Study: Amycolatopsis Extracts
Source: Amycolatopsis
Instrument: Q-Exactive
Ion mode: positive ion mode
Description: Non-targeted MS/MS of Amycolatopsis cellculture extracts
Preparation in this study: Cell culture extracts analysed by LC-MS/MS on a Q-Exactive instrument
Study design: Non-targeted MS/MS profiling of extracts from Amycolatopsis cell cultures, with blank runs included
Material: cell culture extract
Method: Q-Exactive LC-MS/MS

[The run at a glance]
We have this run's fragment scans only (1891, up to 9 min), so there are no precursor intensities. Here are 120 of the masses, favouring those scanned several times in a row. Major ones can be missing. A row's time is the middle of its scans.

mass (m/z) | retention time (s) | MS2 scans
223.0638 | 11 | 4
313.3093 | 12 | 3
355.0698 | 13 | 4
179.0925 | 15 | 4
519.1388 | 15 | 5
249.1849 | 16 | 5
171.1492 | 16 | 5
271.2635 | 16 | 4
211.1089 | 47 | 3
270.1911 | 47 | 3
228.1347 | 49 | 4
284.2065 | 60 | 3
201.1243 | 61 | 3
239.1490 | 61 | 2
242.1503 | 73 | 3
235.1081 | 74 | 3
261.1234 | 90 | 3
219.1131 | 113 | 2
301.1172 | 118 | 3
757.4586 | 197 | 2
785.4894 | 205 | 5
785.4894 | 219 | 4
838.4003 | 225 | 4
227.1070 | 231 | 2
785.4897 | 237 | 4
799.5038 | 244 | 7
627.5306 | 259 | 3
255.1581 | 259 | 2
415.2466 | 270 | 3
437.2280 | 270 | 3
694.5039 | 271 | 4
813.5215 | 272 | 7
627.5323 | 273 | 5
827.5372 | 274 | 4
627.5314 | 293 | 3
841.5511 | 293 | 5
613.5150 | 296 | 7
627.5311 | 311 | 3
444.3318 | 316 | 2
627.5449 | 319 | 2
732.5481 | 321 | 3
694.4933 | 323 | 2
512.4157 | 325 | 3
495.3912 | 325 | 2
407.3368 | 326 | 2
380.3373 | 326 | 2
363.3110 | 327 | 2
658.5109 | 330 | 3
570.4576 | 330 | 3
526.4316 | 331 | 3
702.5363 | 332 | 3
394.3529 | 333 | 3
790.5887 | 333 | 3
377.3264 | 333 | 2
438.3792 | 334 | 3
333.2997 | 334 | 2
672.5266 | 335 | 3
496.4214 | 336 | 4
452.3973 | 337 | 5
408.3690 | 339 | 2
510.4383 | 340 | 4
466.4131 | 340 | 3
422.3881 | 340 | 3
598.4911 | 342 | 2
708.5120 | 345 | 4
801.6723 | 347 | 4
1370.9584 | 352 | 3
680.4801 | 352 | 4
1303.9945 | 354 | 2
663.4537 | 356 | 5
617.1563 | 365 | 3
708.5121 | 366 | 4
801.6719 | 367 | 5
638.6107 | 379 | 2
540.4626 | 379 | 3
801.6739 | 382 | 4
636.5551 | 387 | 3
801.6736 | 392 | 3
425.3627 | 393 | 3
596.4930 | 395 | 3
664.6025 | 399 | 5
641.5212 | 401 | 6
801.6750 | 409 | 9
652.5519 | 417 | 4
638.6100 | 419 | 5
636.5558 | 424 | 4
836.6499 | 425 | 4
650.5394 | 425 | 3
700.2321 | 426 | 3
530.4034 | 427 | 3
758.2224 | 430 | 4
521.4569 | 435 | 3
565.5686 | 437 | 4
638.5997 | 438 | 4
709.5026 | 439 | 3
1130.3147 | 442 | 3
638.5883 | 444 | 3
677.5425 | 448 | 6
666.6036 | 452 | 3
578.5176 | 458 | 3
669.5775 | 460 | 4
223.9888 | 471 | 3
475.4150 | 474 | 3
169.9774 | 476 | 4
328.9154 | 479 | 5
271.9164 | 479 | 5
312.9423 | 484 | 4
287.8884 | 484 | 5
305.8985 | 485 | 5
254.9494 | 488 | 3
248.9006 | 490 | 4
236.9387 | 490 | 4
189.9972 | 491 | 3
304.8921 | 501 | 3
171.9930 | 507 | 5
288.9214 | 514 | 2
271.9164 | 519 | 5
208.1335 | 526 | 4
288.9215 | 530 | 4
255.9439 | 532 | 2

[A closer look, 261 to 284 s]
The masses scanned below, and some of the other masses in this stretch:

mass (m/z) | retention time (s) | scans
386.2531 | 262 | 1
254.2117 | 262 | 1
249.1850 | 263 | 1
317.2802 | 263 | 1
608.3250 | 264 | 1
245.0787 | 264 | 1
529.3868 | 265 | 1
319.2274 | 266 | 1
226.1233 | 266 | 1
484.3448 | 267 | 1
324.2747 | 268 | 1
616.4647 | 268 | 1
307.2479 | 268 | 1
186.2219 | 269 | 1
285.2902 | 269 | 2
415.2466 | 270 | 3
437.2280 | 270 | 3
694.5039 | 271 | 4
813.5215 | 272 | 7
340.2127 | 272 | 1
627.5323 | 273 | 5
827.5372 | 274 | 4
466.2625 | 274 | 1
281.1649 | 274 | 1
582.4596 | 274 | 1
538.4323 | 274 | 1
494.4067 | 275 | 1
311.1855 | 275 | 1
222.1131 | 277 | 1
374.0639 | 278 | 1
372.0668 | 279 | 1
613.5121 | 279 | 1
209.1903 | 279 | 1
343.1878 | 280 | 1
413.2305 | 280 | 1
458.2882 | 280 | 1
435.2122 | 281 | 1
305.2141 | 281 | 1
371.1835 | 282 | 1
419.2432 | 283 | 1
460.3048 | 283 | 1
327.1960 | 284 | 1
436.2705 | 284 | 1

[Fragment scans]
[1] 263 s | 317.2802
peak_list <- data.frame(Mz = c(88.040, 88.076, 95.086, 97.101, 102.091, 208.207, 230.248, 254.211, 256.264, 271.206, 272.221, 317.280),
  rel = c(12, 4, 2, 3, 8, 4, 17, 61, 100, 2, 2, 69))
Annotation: Composition C17H37N2O3+; not identified further. Estimated probability 0.94.
Assigned peaks: 317.280: precursor; 256.264: C16H34NO+ loss of CH3NO2; 254.211: C15H28NO2+; 230.248: C14H32NO+ loss of C3H5NO2; 102.091: C5H12NO+; 88.040: C3H6NO2+

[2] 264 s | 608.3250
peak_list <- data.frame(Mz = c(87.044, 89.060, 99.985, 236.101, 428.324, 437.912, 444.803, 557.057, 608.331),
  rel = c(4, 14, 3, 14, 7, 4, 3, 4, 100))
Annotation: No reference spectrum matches. No confident formula. Low-mass fragments fit 89.060 C4H9O2+, 87.044 C4H7O2+. Possible markers: 89.060 (polyethylene glycol unit).

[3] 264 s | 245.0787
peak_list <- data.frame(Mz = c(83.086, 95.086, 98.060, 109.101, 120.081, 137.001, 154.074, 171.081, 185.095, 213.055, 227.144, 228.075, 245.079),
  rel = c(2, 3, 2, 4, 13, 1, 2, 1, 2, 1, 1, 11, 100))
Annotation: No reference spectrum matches. No confident formula. Low-mass fragments fit 109.101 C8H13+, 95.086 C7H11+, 83.086 C6H11+.

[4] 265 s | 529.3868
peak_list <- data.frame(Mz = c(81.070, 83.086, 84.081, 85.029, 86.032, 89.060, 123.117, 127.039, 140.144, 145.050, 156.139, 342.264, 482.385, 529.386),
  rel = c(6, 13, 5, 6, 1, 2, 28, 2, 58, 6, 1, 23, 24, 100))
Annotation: C28H53N2O7+; most likely C28H52N2O7 as [M+H]+. No structure assigned. Estimated probability 0.85.
Assigned peaks: 529.386: precursor; 342.264: C19H36NO4+; 145.050: C6H9O4+; 140.144: C9H18N+; 123.117: C9H15+; 85.029: C4H5O2+; 84.081: C5H10N+; 83.086: C6H11+; 81.070: C6H9+

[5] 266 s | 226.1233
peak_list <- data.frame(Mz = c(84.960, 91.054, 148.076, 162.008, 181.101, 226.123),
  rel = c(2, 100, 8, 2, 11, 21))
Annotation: Composition C15H16NO+; not identified further. Estimated probability 1.00.
Assigned peaks: 226.123: precursor; 181.101: C14H13+ loss of CH3NO; 148.076: C9H10NO+ loss of C6H6; 91.054: C7H7+

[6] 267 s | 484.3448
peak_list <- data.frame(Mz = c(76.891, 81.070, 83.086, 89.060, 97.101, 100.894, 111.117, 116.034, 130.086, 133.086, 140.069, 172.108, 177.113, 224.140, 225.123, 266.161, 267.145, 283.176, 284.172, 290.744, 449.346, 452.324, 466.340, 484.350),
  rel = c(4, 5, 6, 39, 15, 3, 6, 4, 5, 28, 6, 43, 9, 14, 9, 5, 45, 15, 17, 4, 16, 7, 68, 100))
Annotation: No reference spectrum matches. No confident formula. Low-mass fragments fit 172.108 C7H14N3O2+, 133.086 C6H13O3+, 116.034 C4H6NO3+, 111.117 C8H15+, 97.101 C7H13+, 89.060 C4H9O2+, 83.086 C6H11+, 81.070 C6H9+. Possible markers: 133.086 (polyethylene glycol unit), 89.060 (polyethylene glycol unit).

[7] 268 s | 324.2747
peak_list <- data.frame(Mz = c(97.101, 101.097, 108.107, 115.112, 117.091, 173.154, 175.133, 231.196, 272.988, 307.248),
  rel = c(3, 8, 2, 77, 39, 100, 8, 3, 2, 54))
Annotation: C16H38NO5+; most likely C16H34O5 as [M+NH4]+. No structure assigned. Estimated probability 0.99. Class: Organooxygen compounds.
Assigned peaks: 307.248: C16H35O5+ loss of NH3; 175.133: C9H19O3+; 173.154: C10H21O2+; 117.091: C6H13O2+; 115.112: C7H15O+; 101.097: C6H13O+
Ranked candidates for C16H34O5 [M+NH4]+: 45% CCCCOCC(C)OCC(C)OCC(C)OCC(C)O; 16% 3-[3-[3-(3-butoxypropoxy)propoxy]propoxy]propan-1-ol, CCCCOCCCOCCCOCCCOCCCO; 4% 2-[2-[2-(2-butoxypropoxy)propoxy]propoxy]propan-1-ol, CCCCOC(C)COC(C)COC(C)COC(C)CO; 35% something else

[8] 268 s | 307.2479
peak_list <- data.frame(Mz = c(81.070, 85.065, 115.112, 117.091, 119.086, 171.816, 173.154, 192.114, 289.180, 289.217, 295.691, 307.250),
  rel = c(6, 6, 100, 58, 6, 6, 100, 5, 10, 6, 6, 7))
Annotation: Comes out with scan 7, and the two masses fit one molecule, C16H34O5, as [M+NH4]+ there and [M+H]+ here. So this ion is probably C16H35O5+.
Assigned peaks: 307.250: precursor; 173.154: C10H21O2+; 119.086: C9H11+; 117.091: C6H13O2+; 115.112: C7H15O+; 85.065: C5H9O+; 81.070: C6H9+

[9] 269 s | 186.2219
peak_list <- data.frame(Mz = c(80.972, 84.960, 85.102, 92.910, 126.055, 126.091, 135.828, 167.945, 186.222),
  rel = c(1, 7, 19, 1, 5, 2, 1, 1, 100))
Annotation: Composition C12H28N+; not identified further. Estimated probability 0.99.
Assigned peaks: 186.222: precursor; 85.102: C6H13+

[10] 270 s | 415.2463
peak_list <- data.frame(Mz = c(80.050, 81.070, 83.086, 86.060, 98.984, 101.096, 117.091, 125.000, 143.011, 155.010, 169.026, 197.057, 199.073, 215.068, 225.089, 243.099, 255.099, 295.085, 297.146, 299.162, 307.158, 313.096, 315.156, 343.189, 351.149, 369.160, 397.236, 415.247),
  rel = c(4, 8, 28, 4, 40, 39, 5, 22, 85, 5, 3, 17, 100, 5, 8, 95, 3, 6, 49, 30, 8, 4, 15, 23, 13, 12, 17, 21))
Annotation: C18H39O8P, [M+H]+: CCCCOCCOP(=O)(OCCOCCCC)OCCOCCC(C)O or an isomer (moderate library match).
Assigned peaks: 415.247: precursor; 397.236: C18H38O7P+ loss of H2O; 343.189: C14H32O7P+ loss of C4H8O; 315.156: C12H28O7P+; 299.162: C12H28O6P+; 297.146: C12H26O6P+; 255.099: C9H20O6P+; 243.099: C8H20O6P+; 225.089: C8H18O5P+; 215.068: C6H16O6P+; 199.073: C6H16O5P+; 197.057: C6H14O5P+; 169.026: C4H10O5P+; 155.010: C3H8O5P+; 143.011: C2H8O5P+; 125.000: C2H6O4P+; 117.091: C6H13O2+; 101.096: C6H13O+; 98.984: H4O4P+; 83.086: C6H11+; 81.070: C6H9+

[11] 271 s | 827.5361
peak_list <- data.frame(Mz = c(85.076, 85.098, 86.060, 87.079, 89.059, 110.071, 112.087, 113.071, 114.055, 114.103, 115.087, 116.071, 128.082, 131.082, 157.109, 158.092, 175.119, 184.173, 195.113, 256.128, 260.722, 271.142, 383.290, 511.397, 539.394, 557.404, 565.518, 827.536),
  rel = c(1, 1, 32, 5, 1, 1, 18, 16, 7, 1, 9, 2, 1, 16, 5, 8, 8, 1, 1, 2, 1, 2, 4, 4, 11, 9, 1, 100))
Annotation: C38H71N10O10+; most likely C38H70N10O10 as [M+H]+. No structure assigned. Estimated probability 0.90.
Assigned peaks: 827.536: precursor; 271.142: C12H15N8+; 175.119: C6H15N4O2+; 158.092: C6H12N3O2+; 157.109: C6H13N4O+; 131.082: C5H11N2O2+; 116.071: C5H10NO2+; 115.087: C5H11N2O+; 114.055: C5H8NO2+; 113.071: C5H9N2O+; 112.087: C5H10N3+; 86.060: C4H8NO+

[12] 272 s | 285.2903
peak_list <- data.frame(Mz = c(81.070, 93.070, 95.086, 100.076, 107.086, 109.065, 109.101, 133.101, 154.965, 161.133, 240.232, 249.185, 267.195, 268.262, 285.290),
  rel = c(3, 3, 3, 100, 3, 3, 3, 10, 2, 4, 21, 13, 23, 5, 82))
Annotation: Composition C17H37N2O+; not identified further. Estimated probability 0.99.
Assigned peaks: 285.290: precursor; 268.262: C17H34NO+ loss of NH3; 240.232: C15H30NO+ loss of C2H7N; 133.101: C10H13+; 100.076: C5H10NO+

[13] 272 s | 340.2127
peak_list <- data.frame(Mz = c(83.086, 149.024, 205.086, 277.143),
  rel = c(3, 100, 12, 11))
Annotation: C18H30NO5+; most likely C18H26O5 as [M+NH4]+. No structure assigned. Estimated probability 0.99.
Assigned peaks: 277.143: C16H21O4+; 149.024: C8H5O3+

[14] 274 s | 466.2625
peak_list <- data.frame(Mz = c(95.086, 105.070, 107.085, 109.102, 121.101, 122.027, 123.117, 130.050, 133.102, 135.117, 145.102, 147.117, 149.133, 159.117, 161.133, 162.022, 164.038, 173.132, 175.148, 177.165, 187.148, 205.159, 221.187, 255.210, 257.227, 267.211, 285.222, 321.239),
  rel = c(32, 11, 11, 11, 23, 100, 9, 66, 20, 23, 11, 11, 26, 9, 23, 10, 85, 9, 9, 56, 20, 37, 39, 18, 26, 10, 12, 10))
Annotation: C25H40NO5S+; most likely C25H39NO5S as [M+H]+. No structure assigned. Estimated probability 0.76.
Assigned peaks: 285.222: C20H29O+; 267.211: C20H27+; 257.227: C19H29+; 255.210: C19H27+; 205.159: C14H21O+; 187.148: C14H19+; 177.165: C13H21+; 175.148: C13H19+; 173.132: C13H17+; 164.038: C5H10NO3S+; 162.022: C5H8NO3S+; 161.133: C12H17+; 159.117: C12H15+; 149.133: C11H17+; 147.117: C11H15+; 145.102: C11H13+; 135.117: C10H15+; 133.102: C10H13+; 130.050: C5H8NO3+; 123.117: C9H15+; 122.027: C3H8NO2S+; 121.101: C9H13+; 109.102: C8H13+; 107.085: C8H11+; 105.070: C8H9+; 95.086: C7H11+

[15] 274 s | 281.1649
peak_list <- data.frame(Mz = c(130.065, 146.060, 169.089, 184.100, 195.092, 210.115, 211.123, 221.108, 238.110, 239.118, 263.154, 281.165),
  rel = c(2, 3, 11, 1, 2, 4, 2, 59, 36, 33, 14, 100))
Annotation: C18H21N2O+; most likely C18H20N2O as [M+H]+. No structure assigned. Estimated probability 0.96.
Assigned peaks: 281.165: precursor; 263.154: C18H19N2+ loss of H2O; 239.118: C15H15N2O+ loss of C3H6; 238.110: C15H14N2O+•; 221.108: C15H13N2+ loss of C3H8O; 169.089: C12H11N+•; 146.060: C9H8NO+

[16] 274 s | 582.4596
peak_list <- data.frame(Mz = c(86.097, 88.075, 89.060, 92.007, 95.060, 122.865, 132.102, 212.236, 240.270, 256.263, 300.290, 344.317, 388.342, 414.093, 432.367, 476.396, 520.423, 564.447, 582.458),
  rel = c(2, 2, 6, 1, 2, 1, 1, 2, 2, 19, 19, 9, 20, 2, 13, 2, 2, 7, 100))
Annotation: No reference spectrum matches. Candidate ion formulas, none certain: C30H64NO9+ 0.79; C31H60N5O5+ 0.10. The first would be C30H63NO9 as [M+H]+. Under C30H64NO9+: fragments: 564.447 C30H62NO8+, 520.423 C28H58NO7+, 476.396 C26H54NO6+, 432.367 C24H50NO5+, 388.342 C22H46NO4+, 344.317 C20H42NO3+, 300.290 C18H38NO2+, 256.263 C16H34NO+, 240.270 C16H34N+, 132.102 C6H14NO2+, 89.060 C4H9O2+, 88.075 C4H10NO+, 86.097 C5H12N+. Precursor loses H2O to 564.447.

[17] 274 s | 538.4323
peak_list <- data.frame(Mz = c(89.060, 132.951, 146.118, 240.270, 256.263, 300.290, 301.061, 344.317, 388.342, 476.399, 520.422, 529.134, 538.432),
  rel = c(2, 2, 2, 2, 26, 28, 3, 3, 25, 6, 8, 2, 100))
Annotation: Likely CCCCCCCCCCCCN(CCOCCOCCOCCO)CCOCCOCCOCCO or a close isomer (C28H59NO8, [M+H]+). Estimated probability 0.72.
Assigned peaks: 538.432: precursor; 520.422: C28H58NO7+ loss of H2O; 388.342: C22H46NO4+; 344.317: C20H42NO3+; 300.290: C18H38NO2+; 256.263: C16H34NO+; 146.118: C7H16NO2+

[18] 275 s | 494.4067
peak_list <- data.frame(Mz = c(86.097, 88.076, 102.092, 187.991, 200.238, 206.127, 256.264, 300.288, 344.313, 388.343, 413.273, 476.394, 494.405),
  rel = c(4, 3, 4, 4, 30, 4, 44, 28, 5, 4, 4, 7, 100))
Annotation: C26H56NO7+; most likely C26H55NO7 as [M+H]+. No structure assigned. Estimated probability 0.80.
Assigned peaks: 494.405: precursor; 476.394: C26H54NO6+ loss of H2O; 388.343: C22H46NO4+; 256.264: C16H34NO+; 200.238: C13H30N+; 102.092: C5H12NO+; 88.076: C4H10NO+; 86.097: C5H12N+
Ranked candidates for C26H55NO7 [M+H]+: 9% CCCCCCCCCCCCN(CCOCCO)CCOCCOCCOCCOCCO (in silico); 5% CCCCCCCCCCCCN(CCOCCOCCO)CCOCCOCCOCCO (in silico); 3% CCCCCCCCCCCCN(CCO)CCOCCOCCOCCOCCOCCO (in silico); 83% something else

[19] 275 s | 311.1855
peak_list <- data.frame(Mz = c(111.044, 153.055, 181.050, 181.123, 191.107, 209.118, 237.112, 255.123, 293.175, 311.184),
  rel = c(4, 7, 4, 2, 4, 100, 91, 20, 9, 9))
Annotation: C17H27O5+; most likely C17H26O5 as [M+H]+. No structure assigned. Estimated probability 0.83.
Assigned peaks: 311.184: precursor; 293.175: C17H25O4+ loss of H2O; 255.123: C13H19O5+ loss of C4H8; 237.112: C13H17O4+ loss of C4H10O; 209.118: C12H17O3+; 191.107: C12H15O2+; 181.050: C9H9O4+; 153.055: C8H9O3+

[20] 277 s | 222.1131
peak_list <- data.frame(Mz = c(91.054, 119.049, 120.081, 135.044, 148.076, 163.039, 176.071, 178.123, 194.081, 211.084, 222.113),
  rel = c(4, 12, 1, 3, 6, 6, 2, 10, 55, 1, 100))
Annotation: C12H16NO3+; most likely C12H15NO3 as [M+H]+. No structure assigned. Estimated probability 0.74.
Assigned peaks: 222.113: precursor; 194.081: C10H12NO3+ loss of C2H4; 178.123: C11H16NO+ loss of CO2; 176.071: C10H10NO2+ loss of C2H6O; 163.039: C9H7O3+ loss of C3H9N; 148.076: C9H10NO+ loss of C3H6O2; 135.044: C8H7O2+ loss of C4H9NO; 119.049: C8H7O+; 91.054: C7H7+

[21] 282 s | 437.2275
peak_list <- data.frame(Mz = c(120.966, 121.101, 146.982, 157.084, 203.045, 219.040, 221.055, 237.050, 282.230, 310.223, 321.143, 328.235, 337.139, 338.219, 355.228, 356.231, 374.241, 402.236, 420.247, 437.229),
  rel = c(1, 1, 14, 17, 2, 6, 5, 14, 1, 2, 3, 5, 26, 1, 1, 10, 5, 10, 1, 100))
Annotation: This mass peaks at the same time as that of scan 10, and together they fit one molecule, C18H39O8P, as [M+H]+ there and [M+Na]+ here. So this ion is probably C18H39NaO8P+.
Assigned peaks: 437.229: precursor; 337.139: C12H27NaO7P+; 321.143: C12H27NaO6P+; 237.050: C6H15NaO6P+; 221.055: C6H15NaO5P+; 219.040: C6H13NaO5P+; 203.045: C6H13NaO4P+; 157.084: C6H14NaO3+; 146.982: C2H5NaO4P+
Ranked candidates for C18H39O8P [M+Na]+: 36% bis(2-butoxyethyl) 2-(4-hydroxybutoxy)ethyl phosphate, CCCCOCCOP(=O)(OCCOCCCC)OCCOCCCCO; 25% bis(2-butoxyethyl) 2-(3-hydroxybutoxy)ethyl phosphate, CCCCOCCOP(=O)(OCCOCCCC)OCCOCCC(C)O; 4% bis(2-butoxyethyl) 2-(2-hydroxybutoxy)ethyl phosphate, CCCCOCCOP(=O)(OCCOCCCC)OCCOCC(O)CC (in silico); 35% something else

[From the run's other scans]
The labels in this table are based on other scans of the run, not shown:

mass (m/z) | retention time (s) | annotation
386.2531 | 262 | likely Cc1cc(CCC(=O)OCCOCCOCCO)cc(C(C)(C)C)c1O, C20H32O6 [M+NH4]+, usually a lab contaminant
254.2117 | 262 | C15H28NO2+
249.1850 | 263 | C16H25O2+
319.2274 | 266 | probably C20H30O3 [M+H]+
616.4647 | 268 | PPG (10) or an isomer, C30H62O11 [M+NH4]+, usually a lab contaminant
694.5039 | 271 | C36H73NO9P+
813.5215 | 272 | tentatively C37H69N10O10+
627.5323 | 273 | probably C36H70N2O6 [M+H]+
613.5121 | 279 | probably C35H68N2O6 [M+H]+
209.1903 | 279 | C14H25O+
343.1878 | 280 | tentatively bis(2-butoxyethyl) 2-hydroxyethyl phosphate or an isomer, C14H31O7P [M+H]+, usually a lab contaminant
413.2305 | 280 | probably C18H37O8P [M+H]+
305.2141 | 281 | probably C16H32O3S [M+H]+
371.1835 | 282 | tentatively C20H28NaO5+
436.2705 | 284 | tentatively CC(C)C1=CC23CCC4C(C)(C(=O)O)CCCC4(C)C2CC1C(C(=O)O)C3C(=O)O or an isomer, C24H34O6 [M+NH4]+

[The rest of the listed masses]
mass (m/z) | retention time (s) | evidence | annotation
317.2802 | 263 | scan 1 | C17H37N2O3+
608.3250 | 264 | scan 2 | unlabelled
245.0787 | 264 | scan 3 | unlabelled
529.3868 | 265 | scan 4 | probably C28H52N2O7 [M+H]+
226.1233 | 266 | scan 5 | C15H16NO+
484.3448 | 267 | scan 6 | unlabelled
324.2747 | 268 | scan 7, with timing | probably [M+NH4]+ of the molecule that gives 307.2479 (C16H34O5)
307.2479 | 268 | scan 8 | probably C16H34O5 [M+H]+
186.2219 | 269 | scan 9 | C12H28N+
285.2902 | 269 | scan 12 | C17H37N2O+
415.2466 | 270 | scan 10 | tentatively CCCCOCCOP(=O)(OCCOCCCC)OCCOCCC(C)O or an isomer, C18H39O8P [M+H]+, usually a lab contaminant
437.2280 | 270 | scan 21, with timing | probably [M+Na]+ of the molecule that gives 415.2466 (tentatively CCCCOCCOP(=O)(OCCOCCCC)OCCOCCC(C)O or an isomer), usually a lab contaminant
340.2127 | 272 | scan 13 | probably C18H26O5 [M+NH4]+
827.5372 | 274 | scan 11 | probably C38H70N10O10 [M+H]+
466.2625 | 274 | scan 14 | probably C25H39NO5S [M+H]+
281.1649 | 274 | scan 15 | probably C18H20N2O [M+H]+
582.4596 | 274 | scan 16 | unlabelled
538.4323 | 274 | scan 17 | likely CCCCCCCCCCCCN(CCOCCOCCOCCO)CCOCCOCCOCCO or an isomer, C28H59NO8 [M+H]+, usually a lab contaminant
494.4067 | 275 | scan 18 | probably C26H55NO7 [M+H]+
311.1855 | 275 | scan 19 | probably C17H26O5 [M+H]+
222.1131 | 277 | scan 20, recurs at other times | probably C12H15NO3 [M+H]+ (perhaps background, or a peak's tail)
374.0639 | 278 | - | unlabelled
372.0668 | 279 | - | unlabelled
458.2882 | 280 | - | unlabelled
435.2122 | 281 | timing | probably [M+Na]+ of the molecule that gives 413.2305 (C18H37O8P)
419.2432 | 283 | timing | probably [M+H]+ of the molecule that gives 436.2705 (C24H34O6)
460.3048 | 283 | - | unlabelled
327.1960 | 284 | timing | probably [M+Na]+ of the molecule that gives 305.2141 (C16H32O3S)

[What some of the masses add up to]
- At 268 s, 2 masses probably come from one molecule, C16H34O5: 307.2479 [M+H]+ and 324.2747 [M+NH4]+.
- At 270 s, 2 masses probably come from one molecule, tentatively CCCCOCCOP(=O)(OCCOCCCC)OCCOCCC(C)O or an isomer (C18H39O8P), usually a lab contaminant: 415.2466 [M+H]+ and 437.2280 [M+Na]+.
- At 280 s, 2 masses probably come from one molecule, C18H37O8P: 413.2305 [M+H]+ and 435.2122 [M+Na]+.
- At 281 s, 2 masses probably come from one molecule, C16H32O3S: 305.2141 [M+H]+ and 327.1960 [M+Na]+.
- At 284 s, 2 masses probably come from one molecule, tentatively CC(C)C1=CC23CCC4C(C)(C(=O)O)CCCC4(C)C2CC1C(C(=O)O)C3C(=O)O or an isomer (C24H34O6): 436.2705 [M+NH4]+ and 419.2432 [M+H]+.